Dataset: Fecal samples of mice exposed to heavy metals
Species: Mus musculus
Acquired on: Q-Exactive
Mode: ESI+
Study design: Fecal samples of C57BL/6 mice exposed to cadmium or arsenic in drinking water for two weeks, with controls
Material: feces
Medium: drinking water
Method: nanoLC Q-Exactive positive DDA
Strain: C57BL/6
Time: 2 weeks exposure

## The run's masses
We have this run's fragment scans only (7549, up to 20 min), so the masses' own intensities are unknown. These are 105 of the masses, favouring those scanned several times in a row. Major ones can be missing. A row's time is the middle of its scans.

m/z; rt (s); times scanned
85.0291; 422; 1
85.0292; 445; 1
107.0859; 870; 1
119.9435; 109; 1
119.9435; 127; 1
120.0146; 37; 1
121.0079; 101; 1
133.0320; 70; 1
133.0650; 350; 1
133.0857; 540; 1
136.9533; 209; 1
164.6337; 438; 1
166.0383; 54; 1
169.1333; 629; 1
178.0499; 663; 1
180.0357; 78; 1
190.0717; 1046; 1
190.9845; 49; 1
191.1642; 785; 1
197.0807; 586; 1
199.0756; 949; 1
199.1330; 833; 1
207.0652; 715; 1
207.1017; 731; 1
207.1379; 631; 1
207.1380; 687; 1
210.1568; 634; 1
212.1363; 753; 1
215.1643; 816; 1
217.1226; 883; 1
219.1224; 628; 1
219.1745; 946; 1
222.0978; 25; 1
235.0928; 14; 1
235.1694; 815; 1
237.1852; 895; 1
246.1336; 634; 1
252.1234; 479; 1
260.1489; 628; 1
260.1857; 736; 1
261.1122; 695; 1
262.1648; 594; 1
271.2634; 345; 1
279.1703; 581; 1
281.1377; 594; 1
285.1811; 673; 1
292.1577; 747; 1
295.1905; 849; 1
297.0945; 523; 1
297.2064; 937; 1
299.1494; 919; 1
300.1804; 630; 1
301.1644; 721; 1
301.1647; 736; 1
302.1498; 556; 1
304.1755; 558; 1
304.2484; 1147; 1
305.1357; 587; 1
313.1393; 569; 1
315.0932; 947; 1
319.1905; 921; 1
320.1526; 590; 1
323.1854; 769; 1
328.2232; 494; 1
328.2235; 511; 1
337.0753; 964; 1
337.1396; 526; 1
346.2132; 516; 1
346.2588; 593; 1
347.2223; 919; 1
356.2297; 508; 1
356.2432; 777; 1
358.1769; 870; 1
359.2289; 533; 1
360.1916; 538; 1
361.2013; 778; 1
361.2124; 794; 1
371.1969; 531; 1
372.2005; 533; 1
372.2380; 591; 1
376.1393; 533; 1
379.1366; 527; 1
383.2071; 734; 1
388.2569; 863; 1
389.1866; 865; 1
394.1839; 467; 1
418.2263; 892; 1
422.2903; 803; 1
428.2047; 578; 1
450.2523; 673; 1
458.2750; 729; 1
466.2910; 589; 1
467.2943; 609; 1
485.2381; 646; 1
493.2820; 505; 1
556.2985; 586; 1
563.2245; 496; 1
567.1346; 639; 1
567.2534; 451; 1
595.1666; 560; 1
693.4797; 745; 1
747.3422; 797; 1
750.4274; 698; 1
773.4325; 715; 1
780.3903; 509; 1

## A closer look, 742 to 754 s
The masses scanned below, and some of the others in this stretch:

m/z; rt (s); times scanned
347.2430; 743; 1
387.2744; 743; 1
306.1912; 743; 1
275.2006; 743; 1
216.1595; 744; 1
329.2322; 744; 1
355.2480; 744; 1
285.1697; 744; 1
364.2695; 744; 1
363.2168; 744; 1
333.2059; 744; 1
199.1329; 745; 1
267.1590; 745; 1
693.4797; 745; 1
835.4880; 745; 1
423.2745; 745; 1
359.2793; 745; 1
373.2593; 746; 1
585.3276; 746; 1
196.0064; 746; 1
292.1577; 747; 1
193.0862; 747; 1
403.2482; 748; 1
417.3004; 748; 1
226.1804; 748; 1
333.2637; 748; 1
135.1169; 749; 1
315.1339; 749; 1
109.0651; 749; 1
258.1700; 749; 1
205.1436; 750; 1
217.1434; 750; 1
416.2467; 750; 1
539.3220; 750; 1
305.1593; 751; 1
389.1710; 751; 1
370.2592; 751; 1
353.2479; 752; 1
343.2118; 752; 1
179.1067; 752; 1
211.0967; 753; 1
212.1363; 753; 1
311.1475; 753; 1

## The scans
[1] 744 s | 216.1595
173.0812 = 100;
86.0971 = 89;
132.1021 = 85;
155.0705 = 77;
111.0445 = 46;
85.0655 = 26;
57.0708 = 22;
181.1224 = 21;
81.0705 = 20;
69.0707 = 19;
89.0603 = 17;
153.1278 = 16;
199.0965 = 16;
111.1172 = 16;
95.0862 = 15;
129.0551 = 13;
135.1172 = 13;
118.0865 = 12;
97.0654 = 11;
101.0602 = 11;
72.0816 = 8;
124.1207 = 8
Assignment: Ion C11H22NO3+, likely [M+H]+ of C11H21NO3; structure open. Likely class: Carboxylic acids and derivatives.
Peak assignments: 57.0708: C4H9+; 69.0707: C5H9+; 72.0816: C4H10N+; 81.0705: C6H9+; 85.0655: C5H9O+; 86.0971: C5H12N+; 95.0862: C7H11+; 97.0654: C6H9O+; 101.0602: C5H9O2+; 111.0445: C6H7O2+; 111.1172: C8H15+; 118.0865: C5H12NO2+ (C6H10O lost); 129.0551: C6H9O3+ (C5H13N lost); 132.1021: C6H14NO2+ (C5H8O lost); 135.1172: C10H15+; 153.1278: C10H17O+ (CH5NO2 lost); 181.1224: C11H17O2+ (H2O + NH3 lost)

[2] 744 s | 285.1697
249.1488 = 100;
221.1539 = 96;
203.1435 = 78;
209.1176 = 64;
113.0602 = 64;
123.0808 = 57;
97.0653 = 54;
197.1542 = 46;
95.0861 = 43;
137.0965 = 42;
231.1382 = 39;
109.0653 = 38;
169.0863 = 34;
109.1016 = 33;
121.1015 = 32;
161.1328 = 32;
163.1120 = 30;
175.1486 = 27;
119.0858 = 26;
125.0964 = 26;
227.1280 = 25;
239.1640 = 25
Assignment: Ion formula C15H25O5+; adduct and structure open.
Peak assignments: 95.0861: C7H11+; 97.0653: C6H9O+; 109.0653: C7H9O+; 109.1016: C8H13+; 113.0602: C6H9O2+; 119.0858: C9H11+; 121.1015: C9H13+; 123.0808: C8H11O+; 125.0964: C8H13O+; 137.0965: C9H13O+; 161.1328: C12H17+; 163.1120: C11H15O+; 169.0863: C9H13O3+; 175.1486: C13H19+; 197.1542: C12H21O2+ (C3H4O3 lost); 203.1435: C14H19O+; 209.1176: C12H17O3+ (C3H8O2 lost); 221.1539: C14H21O2+ (CH2O2 + H2O lost); 227.1280: C12H19O4+ (C3H6O lost); 231.1382: C15H19O2+ (3 H2O lost); 239.1640: C14H23O3+ (CH2O2 lost); 249.1488: C15H21O3+ (2 H2O lost)

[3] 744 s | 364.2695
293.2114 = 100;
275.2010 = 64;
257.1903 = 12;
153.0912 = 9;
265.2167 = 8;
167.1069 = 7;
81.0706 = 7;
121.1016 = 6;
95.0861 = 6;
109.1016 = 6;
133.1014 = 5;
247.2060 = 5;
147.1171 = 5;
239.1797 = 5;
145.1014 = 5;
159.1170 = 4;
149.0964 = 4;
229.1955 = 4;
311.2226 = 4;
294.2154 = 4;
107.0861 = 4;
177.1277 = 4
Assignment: Ion C18H38NO6+, likely [M+NH4]+ of C18H34O6; structure open. Likely class: Fatty Acyls.
Ranked candidates for C18H34O6 [M+NH4]+: Phloionic acid, O=C(O)CCCCCCCC(O)C(O)CCCCCCCC(=O)O 0.46; something else 0.54
Peak assignments: 81.0706: C6H9+; 95.0861: C7H11+; 109.1016: C8H13+; 121.1016: C9H13+; 133.1014: C10H13+; 145.1014: C11H13+; 147.1171: C11H15+; 149.0964: C10H13O+; 153.0912: C9H13O2+; 159.1170: C12H15+; 167.1069: C10H15O2+; 229.1955: C17H25+; 247.2060: C17H27O+; 265.2167: C17H29O2+; 275.2010: C18H27O2+; 293.2114: C18H29O3+

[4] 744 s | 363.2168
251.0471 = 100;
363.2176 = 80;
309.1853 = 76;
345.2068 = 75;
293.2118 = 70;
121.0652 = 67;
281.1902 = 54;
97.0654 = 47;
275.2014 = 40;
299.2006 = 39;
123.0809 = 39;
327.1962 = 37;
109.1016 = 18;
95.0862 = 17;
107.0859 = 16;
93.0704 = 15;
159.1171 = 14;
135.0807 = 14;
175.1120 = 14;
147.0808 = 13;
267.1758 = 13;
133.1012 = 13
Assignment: Ion C21H31O5+, likely [M+H]+ of C21H30O5; structure open. Likely class: Steroids and steroid derivatives.
Ranked candidates for C21H30O5 [M+H]+: CC12CCC(=O)C=C1CCC1C2C(O)CC2(C=O)C(C(O)CO)CCC12 0.06; CC12CCC(=O)C=C1CCC1C2C(=O)CC2(C)C1CCC2(O)C(O)CO 0.05; CC12CCC(=O)C=C1CCC1C2C(O)CC2(C)C(C(O)C(=O)O)CCC12 0.04; something else 0.85
Peak assignments: 93.0704: C7H9+; 95.0862: C7H11+; 97.0654: C6H9O+; 107.0859: C8H11+; 109.1016: C8H13+; 121.0652: C8H9O+; 123.0809: C8H11O+; 133.1012: C10H13+; 135.0807: C9H11O+; 147.0808: C10H11O+; 159.1171: C12H15+; 175.1120: C12H15O+; 267.1758: C19H23O+; 275.2014: C18H27O2+ (C3H4O3 lost); 281.1902: C20H25O+; 293.2118: C18H29O3+ (C3H2O2 lost); 299.2006: C20H27O2+ (CH2O2 + H2O lost); 309.1853: C21H25O2+ (3 H2O lost); 327.1962: C21H27O3+ (2 H2O lost); 345.2068: C21H29O4+ (H2O lost); 363.2176: C21H31O5+ precursor

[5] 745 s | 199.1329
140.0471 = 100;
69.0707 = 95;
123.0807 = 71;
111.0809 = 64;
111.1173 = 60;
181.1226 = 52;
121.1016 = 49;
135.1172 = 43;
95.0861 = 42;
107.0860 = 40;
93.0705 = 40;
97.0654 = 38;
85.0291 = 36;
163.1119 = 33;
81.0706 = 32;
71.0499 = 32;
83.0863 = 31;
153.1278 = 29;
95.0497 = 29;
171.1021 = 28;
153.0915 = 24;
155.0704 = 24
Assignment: Comes out with scan 1, and the two masses fit one molecule, C11H21NO3, as [M+H]+ there and [M+H-NH3]+ here. So this ion is probably C11H19O3+.
Peak assignments: 69.0707: C5H9+; 71.0499: C4H7O+; 81.0706: C6H9+; 83.0863: C6H11+; 85.0291: C4H5O2+; 93.0705: C7H9+; 95.0497: C6H7O+; 95.0861: C7H11+; 97.0654: C6H9O+; 107.0860: C8H11+ (C3H8O3 lost); 111.0809: C7H11O+ (C4H8O2 lost); 111.1173: C8H15+ (C3H4O3 lost); 121.1016: C9H13+ (C2H6O3 lost); 123.0807: C8H11O+ (C3H8O2 lost); 135.1172: C10H15+ (CH2O2 + H2O lost); 153.0915: C9H13O2+ (C2H6O lost); 153.1278: C10H17O+ (CH2O2 lost); 155.0704: C8H11O3+ (C3H8 lost); 163.1119: C11H15O+ (2 H2O lost); 171.1021: C9H15O3+ (C2H4 lost); 181.1226: C11H17O2+ (H2O lost)

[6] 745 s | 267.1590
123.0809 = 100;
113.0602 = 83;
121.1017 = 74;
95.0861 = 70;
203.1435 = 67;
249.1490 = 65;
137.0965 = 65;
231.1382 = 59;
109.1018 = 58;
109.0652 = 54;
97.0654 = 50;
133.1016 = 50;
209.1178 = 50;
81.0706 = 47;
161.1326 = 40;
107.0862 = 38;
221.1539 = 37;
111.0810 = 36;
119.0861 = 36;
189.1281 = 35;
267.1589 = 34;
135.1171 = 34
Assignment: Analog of Walleminone (C=C1CC(O)C(O)C(C)C(=O)CC2C1CC2(C)C); mass difference +13.9793, +O -H2. Likely C15H22O4, observed as [M+H]+. The formula is firmer than the structure.
Peak assignments: 81.0706: C6H9+; 95.0861: C7H11+; 97.0654: C6H9O+; 107.0862: C8H11+; 109.0652: C7H9O+; 109.1018: C8H13+; 111.0810: C7H11O+; 119.0861: C9H11+; 121.1017: C9H13+; 123.0809: C8H11O+; 133.1016: C10H13+; 135.1171: C10H15+; 137.0965: C9H13O+; 161.1326: C12H17+; 189.1281: C13H17O+ (C2H6O3 lost); 203.1435: C14H19O+ (CH2O2 + H2O lost); 231.1382: C15H19O2+ (2 H2O lost); 249.1490: C15H21O3+ (H2O lost); 267.1589: C15H23O4+ precursor

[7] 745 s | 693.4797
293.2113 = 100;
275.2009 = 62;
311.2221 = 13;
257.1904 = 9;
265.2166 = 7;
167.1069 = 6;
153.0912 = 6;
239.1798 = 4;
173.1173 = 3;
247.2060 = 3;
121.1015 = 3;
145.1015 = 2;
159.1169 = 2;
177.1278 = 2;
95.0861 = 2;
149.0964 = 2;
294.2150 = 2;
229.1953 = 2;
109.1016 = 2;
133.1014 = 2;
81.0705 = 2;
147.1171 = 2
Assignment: Elutes with scan 3, and together they fit one molecule, C18H34O6, as [M+NH4]+ there and [2M+H]+ here. So this ion is probably C36H69O12+.
Ranked candidates for C18H34O6 [2M+H]+: Phloionic acid, O=C(O)CCCCCCCC(O)C(O)CCCCCCCC(=O)O 0.20; something else 0.80
Peak assignments: 153.0912: C9H13O2+; 167.1069: C10H15O2+; 257.1904: C18H25O+; 265.2166: C17H29O2+; 275.2009: C18H27O2+; 293.2113: C18H29O3+; 311.2221: C18H31O4+

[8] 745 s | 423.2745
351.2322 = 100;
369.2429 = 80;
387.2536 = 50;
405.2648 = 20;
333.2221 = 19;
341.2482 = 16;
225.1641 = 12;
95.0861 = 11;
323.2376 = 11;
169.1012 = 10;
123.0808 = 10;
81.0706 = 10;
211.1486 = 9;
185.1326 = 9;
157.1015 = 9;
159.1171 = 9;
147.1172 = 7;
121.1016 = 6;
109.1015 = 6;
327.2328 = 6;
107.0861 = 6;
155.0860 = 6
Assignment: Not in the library, but it fragments like 3a-7,12-diketo-cholanic-acid (CC(CCC(=O)O)C1CCC2C3C(=O)CC4CC(O)CCC4(C)C3CC(=O)C12C) offset by +18.0106 = +H2O. Ion formula C24H39O6+. The formula is firmer than the structure.
Peak assignments: 95.0861: C7H11+; 107.0861: C8H11+; 109.1015: C8H13+; 121.1016: C9H13+; 123.0808: C8H11O+; 147.1172: C11H15+; 155.0860: C12H11+; 157.1015: C12H13+; 159.1171: C12H15+; 169.1012: C13H13+; 185.1326: C14H17+; 211.1486: C16H19+; 323.2376: C23H31O+; 333.2221: C24H29O+; 341.2482: C23H33O2+; 351.2322: C24H31O2+; 369.2429: C24H33O3+ (3 H2O lost); 387.2536: C24H35O4+ (2 H2O lost); 405.2648: C24H37O5+ (H2O lost)

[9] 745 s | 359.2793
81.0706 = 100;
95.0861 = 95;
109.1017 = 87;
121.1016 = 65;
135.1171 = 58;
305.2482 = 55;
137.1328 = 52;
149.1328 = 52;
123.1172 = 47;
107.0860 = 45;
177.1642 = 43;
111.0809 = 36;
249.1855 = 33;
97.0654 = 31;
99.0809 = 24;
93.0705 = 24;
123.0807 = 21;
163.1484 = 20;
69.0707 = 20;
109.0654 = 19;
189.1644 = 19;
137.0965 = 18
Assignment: Mass differences fit 3 H2O to 305.2482. By mass alone: 149.1328 C11H17+, 137.1328 C10H17+, 135.1171 C10H15+, 123.1172 C9H15+, 121.1016 C9H13+, 111.0809 C7H11O+, 109.1017 C8H13+, 109.0654 C7H9O+, 107.0860 C8H11+, 99.0809 C6H11O+, 97.0654 C6H9O+, 95.0861 C7H11+, 93.0705 C7H9+, 81.0706 C6H9+, 69.0707 C5H9+.

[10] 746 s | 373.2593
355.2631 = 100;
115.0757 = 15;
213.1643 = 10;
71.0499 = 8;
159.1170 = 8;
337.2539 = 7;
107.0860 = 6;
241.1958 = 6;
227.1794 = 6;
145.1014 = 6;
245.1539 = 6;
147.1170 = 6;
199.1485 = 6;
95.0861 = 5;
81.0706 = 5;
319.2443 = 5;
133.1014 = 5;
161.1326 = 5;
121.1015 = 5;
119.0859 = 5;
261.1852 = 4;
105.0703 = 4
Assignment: Ion formula probably C20H37O6+. This scan alone may not settle the call. Much of the strong signal is not assigned to this ion.

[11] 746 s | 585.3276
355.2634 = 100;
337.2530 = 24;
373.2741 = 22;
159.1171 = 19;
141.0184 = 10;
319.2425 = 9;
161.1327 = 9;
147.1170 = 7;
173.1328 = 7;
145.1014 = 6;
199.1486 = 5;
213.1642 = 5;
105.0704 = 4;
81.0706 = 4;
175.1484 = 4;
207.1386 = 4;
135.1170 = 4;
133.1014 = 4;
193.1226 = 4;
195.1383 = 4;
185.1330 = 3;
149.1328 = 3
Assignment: Ion C30H49O11+, likely [M+H]+ of C30H48O11; structure open. Likely class: Steroids and steroid derivatives.
Ranked candidates for C30H48O11 [M+H]+: hyocholate 6-O-(beta-glucuronate), CC(CCC(=O)O)C1CCC2C3C(O)C(OC4OC(C(=O)O)C(O)C(O)C4O)C4CC(O)CCC4(C)C3CCC12C 0.08; CC(CCC(=O)O)C1CCC2C3C(OC4OC(C(=O)O)C(O)C(O)C4O)C(O)C4CC(O)CCC4(C)C3CCC12C 0.06; something else 0.86
Peak assignments: 81.0706: C6H9+; 105.0704: C8H9+; 141.0184: C6H5O4+; 145.1014: C11H13+; 147.1170: C11H15+; 159.1171: C12H15+; 161.1327: C12H17+; 173.1328: C13H17+; 175.1484: C13H19+; 199.1486: C15H19+; 213.1642: C16H21+; 319.2425: C24H31+; 355.2634: C24H35O2+; 373.2741: C24H37O3+

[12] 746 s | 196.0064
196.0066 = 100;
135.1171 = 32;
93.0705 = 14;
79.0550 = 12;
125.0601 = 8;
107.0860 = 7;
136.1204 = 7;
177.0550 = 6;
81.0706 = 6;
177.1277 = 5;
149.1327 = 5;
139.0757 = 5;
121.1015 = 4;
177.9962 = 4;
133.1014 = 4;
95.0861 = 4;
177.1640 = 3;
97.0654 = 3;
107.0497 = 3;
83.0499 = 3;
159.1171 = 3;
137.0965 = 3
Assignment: Mass differences fit H2O to 177.9962.

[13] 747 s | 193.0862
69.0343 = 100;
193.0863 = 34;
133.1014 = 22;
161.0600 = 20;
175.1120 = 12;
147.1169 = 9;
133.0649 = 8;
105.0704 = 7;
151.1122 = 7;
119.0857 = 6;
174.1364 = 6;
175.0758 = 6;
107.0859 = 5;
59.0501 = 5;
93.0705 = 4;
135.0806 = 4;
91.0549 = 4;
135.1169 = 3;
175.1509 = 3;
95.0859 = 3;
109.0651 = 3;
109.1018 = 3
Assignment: Ion formula C11H13O3+; adduct and structure open.
Peak assignments: 59.0501: C3H7O+; 69.0343: C4H5O+; 105.0704: C8H9+ (C3H4O3 lost); 107.0859: C8H11+ (C3H2O3 lost); 119.0857: C9H11+ (C2H2O3 lost); 133.0649: C9H9O+ (C2H4O2 lost); 161.0600: C10H9O2+ (CH4O lost); 175.0758: C11H11O2+ (H2O lost); 193.0863: C11H13O3+ precursor

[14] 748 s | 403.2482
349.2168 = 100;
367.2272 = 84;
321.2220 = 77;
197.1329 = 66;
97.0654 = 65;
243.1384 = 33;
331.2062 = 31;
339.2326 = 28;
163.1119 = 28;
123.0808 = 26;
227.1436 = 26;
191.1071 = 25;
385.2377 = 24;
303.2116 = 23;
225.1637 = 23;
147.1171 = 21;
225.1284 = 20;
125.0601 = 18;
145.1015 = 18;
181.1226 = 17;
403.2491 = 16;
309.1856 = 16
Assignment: Ion C24H35O5+, likely [M+H]+ of C24H34O5; structure open. Likely class: Steroids and steroid derivatives.
Ranked candidates for C24H34O5 [M+H]+: 7alpha-Hydroxy-3,12-dioxochol-4-en-24-oic Acid, CC(CCC(=O)O)C1CCC2C3C(O)CC4=CC(=O)CCC4(C)C3CC(=O)C12C 0.07; CC12C(=O)CC3C(C(=O)CC4(C)CC(=O)CCC34C)C1CCC2CCCC(=O)O 0.04; 3,12,15-Trioxo-5beta-cholan-24-oic Acid, CC(CCC(=O)O)C1CC(=O)C2C3CCC4CC(=O)CCC4(C)C3CC(=O)C12C 0.03; CC(CCC(=O)O)C1CCC2C3CCC4=C(O)C(=O)CCC4(C)C3CC(=O)C12C 0.03; something else 0.83
Peak assignments: 97.0654: C6H9O+; 123.0808: C8H11O+; 125.0601: C7H9O2+; 145.1015: C11H13+; 147.1171: C11H15+; 163.1119: C11H15O+; 181.1226: C11H17O2+; 191.1071: C12H15O2+; 197.1329: C15H17+; 225.1284: C16H17O+; 225.1637: C17H21+; 227.1436: C16H19O+; 243.1384: C16H19O2+; 303.2116: C23H27+; 309.1856: C21H25O2+; 321.2220: C23H29O+; 331.2062: C24H27O+; 339.2326: C23H31O2+ (CH2O2 + H2O lost); 349.2168: C24H29O2+ (3 H2O lost); 367.2272: C24H31O3+ (2 H2O lost); 385.2377: C24H33O4+ (H2O lost); 403.2491: C24H35O5+ precursor

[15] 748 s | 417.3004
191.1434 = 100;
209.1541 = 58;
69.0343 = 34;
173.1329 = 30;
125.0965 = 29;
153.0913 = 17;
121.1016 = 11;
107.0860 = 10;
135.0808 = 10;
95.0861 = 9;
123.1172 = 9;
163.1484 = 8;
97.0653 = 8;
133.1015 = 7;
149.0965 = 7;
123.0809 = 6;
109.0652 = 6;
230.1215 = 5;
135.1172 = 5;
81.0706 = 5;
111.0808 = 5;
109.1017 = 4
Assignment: Ion formula C26H41O4+; adduct and structure open.
Peak assignments: 69.0343: C4H5O+; 81.0706: C6H9+; 95.0861: C7H11+; 97.0653: C6H9O+; 107.0860: C8H11+; 109.0652: C7H9O+; 109.1017: C8H13+; 111.0808: C7H11O+; 121.1016: C9H13+; 123.0809: C8H11O+; 123.1172: C9H15+; 125.0965: C8H13O+; 133.1015: C10H13+; 135.0808: C9H11O+; 135.1172: C10H15+; 149.0965: C10H13O+; 153.0913: C9H13O2+; 163.1484: C12H19+; 173.1329: C13H17+; 191.1434: C13H19O+; 209.1541: C13H21O2+

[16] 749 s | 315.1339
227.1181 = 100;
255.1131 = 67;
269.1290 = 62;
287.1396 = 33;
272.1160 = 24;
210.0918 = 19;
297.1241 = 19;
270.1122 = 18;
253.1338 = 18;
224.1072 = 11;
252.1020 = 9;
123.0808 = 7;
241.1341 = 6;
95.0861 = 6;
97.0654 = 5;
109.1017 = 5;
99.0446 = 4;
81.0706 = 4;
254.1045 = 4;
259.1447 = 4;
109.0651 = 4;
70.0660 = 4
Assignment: Ion C17H19N2O4+, likely [M+H]+ of C17H18N2O4; structure open.
Ranked candidates for C17H18N2O4 [M+H]+: C=CC1=C(C)C(=O)NC1=Cc1[nH]c(C=O)c(CCC(=O)O)c1C 0.18; C=CC1=C(C)C(=Cc2[nH]c(C=O)c(CCC(=O)O)c2C)NC1=O 0.09; something else 0.73
Peak assignments: 81.0706: C6H9+; 95.0861: C7H11+; 97.0654: C6H9O+; 99.0446: C5H7O2+; 109.1017: C8H13+; 123.0808: C8H11O+; 210.0918: C14H12NO+; 224.1072: C15H14NO+ (C2H5NO3 lost); 227.1181: C14H15N2O+ (C3H4O3 lost); 241.1341: C15H17N2O+ (C2H2O3 lost); 252.1020: C16H14NO2+ (CH5NO2 lost); 253.1338: C16H17N2O+ (CH2O3 lost); 255.1131: C15H15N2O2+ (C2H4O2 lost); 269.1290: C16H17N2O2+ (CH2O2 lost); 272.1160: C15H16N2O3+•; 287.1396: C16H19N2O3+ (CO lost); 297.1241: C17H17N2O3+ (H2O lost)

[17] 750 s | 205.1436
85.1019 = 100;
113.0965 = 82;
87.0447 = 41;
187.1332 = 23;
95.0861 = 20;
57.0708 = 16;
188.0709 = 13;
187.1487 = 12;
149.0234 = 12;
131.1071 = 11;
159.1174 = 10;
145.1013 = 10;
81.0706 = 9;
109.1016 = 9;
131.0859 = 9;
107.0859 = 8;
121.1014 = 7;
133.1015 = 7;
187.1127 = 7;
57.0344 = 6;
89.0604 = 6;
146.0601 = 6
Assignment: [M+H]+ of C10H20O4; best candidate, uncertain: [(2R)-2,3-dihydroxypropyl] heptanoate, CCCCCCC(=O)OCC(O)CO.
Ranked candidates for C10H20O4 [M+H]+: [(2R)-2,3-dihydroxypropyl] heptanoate, CCCCCCC(=O)OCC(O)CO 0.65; 1,3-dihydroxypropan-2-yl heptanoate, CCCCCCC(=O)OC(CO)CO 0.09; 2,3-dihydroxypropyl 4-methylhexanoate, CCC(C)CCC(=O)OCC(O)CO 0.03; something else 0.23
Peak assignments: 57.0344: C3H5O+; 57.0708: C4H9+; 81.0706: C6H9+; 85.1019: C6H13+; 87.0447: C4H7O2+; 89.0604: C4H9O2+; 95.0861: C7H11+; 107.0859: C8H11+; 109.1016: C8H13+; 113.0965: C7H13O+ (C3H8O3 lost); 121.1014: C9H13+; 131.1071: C7H15O2+ (C3H6O2 lost); 133.1015: C10H13+; 187.1332: C10H19O3+ (H2O lost)

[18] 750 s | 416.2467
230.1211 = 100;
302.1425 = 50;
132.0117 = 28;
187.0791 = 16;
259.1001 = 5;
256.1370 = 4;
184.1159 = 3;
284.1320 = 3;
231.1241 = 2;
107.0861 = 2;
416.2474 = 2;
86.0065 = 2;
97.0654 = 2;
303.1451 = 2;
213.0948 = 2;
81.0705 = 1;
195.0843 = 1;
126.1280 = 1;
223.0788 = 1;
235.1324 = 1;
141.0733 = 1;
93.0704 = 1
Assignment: Formula only (level 4): C21H37NO5S, [M+H]+.
Peak assignments: 132.0117: C4H6NO2S+; 187.0791: C9H15O2S+; 230.1211: C11H20NO2S+; 256.1370: C13H22NO2S+; 259.1001: C12H19O4S+; 302.1425: C14H24NO4S+; 416.2474: C21H38NO5S+ precursor

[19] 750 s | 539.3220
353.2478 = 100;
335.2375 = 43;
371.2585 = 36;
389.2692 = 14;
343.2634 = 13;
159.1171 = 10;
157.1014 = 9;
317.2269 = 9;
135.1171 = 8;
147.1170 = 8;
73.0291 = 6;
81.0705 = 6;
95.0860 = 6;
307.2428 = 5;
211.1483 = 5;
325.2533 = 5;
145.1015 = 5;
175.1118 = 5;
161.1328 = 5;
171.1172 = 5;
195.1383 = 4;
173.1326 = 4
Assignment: Ion C29H47O9+, likely [M+H]+ of C29H46O9; structure open. Much of the strong signal is not assigned to this ion.

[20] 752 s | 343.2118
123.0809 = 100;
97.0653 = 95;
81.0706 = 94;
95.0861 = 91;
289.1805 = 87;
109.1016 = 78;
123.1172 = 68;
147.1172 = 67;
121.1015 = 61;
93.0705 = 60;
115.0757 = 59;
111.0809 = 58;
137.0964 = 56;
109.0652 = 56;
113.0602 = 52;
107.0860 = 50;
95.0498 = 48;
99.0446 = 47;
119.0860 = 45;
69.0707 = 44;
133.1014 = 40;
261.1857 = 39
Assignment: Ion formula C18H31O6+; adduct and structure open.
Peak assignments: 69.0707: C5H9+; 81.0706: C6H9+; 93.0705: C7H9+; 95.0498: C6H7O+; 95.0861: C7H11+; 97.0653: C6H9O+; 99.0446: C5H7O2+; 107.0860: C8H11+; 109.0652: C7H9O+; 109.1016: C8H13+; 111.0809: C7H11O+; 113.0602: C6H9O2+; 115.0757: C6H11O2+; 119.0860: C9H11+; 121.1015: C9H13+; 123.0809: C8H11O+; 123.1172: C9H15+; 133.1014: C10H13+; 137.0964: C9H13O+; 147.1172: C11H15+; 261.1857: C17H25O2+; 289.1805: C18H25O3+ (3 H2O lost)

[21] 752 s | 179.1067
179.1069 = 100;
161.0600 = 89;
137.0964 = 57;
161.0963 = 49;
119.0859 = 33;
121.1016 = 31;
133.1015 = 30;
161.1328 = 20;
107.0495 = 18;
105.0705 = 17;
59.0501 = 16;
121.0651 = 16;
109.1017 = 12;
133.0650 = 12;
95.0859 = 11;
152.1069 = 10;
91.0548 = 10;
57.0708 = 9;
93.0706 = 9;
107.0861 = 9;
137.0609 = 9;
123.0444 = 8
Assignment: Ion formula C11H15O2+; adduct and structure open.
Ranked candidates for C11H16O3 [M+H-H2O]+: Loliolide, CC1(C)CC(O)CC2(C)OC(=O)C=C12 0.12; something else 0.88
Peak assignments: 57.0708: C4H9+; 59.0501: C3H7O+; 91.0548: C7H7+ (C4H8O2 lost); 93.0706: C7H9+ (C4H6O2 lost); 95.0859: C7H11+ (C4H4O2 lost); 105.0705: C8H9+ (C3H6O2 lost); 107.0495: C7H7O+ (C4H8O lost); 107.0861: C8H11+ (C3H4O2 lost); 109.1017: C8H13+ (C3H2O2 lost); 119.0859: C9H11+ (C2H4O2 lost); 121.0651: C8H9O+ (C3H6O lost); 121.1016: C9H13+ (C2H2O2 lost); 123.0444: C7H7O2+ (C4H8 lost); 133.0650: C9H9O+ (C2H6O lost); 133.1015: C10H13+ (CH2O2 lost); 137.0609: C8H9O2+ (C3H6 lost); 137.0964: C9H13O+ (C2H2O lost); 161.0963: C11H13O+ (H2O lost); 179.1069: C11H15O2+ precursor

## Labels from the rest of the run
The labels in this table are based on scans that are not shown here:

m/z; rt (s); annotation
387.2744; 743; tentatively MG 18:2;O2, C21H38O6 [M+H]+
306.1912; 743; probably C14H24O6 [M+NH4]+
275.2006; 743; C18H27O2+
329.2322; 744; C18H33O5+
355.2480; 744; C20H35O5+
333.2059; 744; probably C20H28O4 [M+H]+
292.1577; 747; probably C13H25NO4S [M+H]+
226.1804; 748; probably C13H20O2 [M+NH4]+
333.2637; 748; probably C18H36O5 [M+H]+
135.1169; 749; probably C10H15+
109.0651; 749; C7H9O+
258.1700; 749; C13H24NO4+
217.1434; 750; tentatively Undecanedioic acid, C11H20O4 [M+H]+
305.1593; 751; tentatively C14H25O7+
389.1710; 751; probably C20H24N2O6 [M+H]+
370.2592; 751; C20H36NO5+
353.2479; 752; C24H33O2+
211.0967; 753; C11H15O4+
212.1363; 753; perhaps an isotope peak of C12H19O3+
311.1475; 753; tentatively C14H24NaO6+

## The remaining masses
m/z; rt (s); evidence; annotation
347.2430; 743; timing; probably [M+H]+ of the molecule that gives 364.2695 (C18H34O6)
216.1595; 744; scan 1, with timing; probably [M+NH4]+ of the molecule that gives 199.1329 (C11H18O3)
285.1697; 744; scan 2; C15H25O5+
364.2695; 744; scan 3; probably C18H34O6 [M+NH4]+
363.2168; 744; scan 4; probably C21H30O5 [M+H]+
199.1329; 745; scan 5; probably C11H18O3 [M+H]+
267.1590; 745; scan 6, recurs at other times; probably C15H22O4 [M+H]+ (perhaps background, or a peak's tail)
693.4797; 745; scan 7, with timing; probably [2M+H]+ of the molecule that gives 364.2695 (C18H34O6)
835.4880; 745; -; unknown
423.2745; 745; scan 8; C24H39O6+
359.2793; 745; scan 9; unknown
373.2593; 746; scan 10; tentatively C20H37O6+ (the spectrum may be mixed)
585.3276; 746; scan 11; probably C30H48O11 [M+H]+
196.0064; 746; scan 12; unknown
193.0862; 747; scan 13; C11H13O3+
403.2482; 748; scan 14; probably C24H34O5 [M+H]+
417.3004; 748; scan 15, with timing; probably [2M+H]+ of the molecule that gives 226.1804 (C13H20O2)
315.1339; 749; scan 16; probably C17H18N2O4 [M+H]+
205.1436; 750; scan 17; tentatively [(2R)-2,3-dihydroxypropyl] heptanoate, C10H20O4 [M+H]+
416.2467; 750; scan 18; probably C21H37NO5S [M+H]+
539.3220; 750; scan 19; probably C29H46O9 [M+H]+ (the spectrum may be mixed)
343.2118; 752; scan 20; C18H31O6+
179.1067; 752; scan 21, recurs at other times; C11H15O2+ (perhaps background, or a peak's tail)

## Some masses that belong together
- At 744 s, 3 masses probably come from one molecule, C18H34O6: 364.2695 [M+NH4]+, 347.2430 [M+H]+ and 693.4797 [2M+H]+.
- At 745 s, 2 masses probably come from one molecule, C11H18O3: 199.1329 [M+H]+ and 216.1595 [M+NH4]+.
- At 748 s, 2 masses probably come from one molecule, C13H20O2: 226.1804 [M+NH4]+ and 417.3004 [2M+H]+.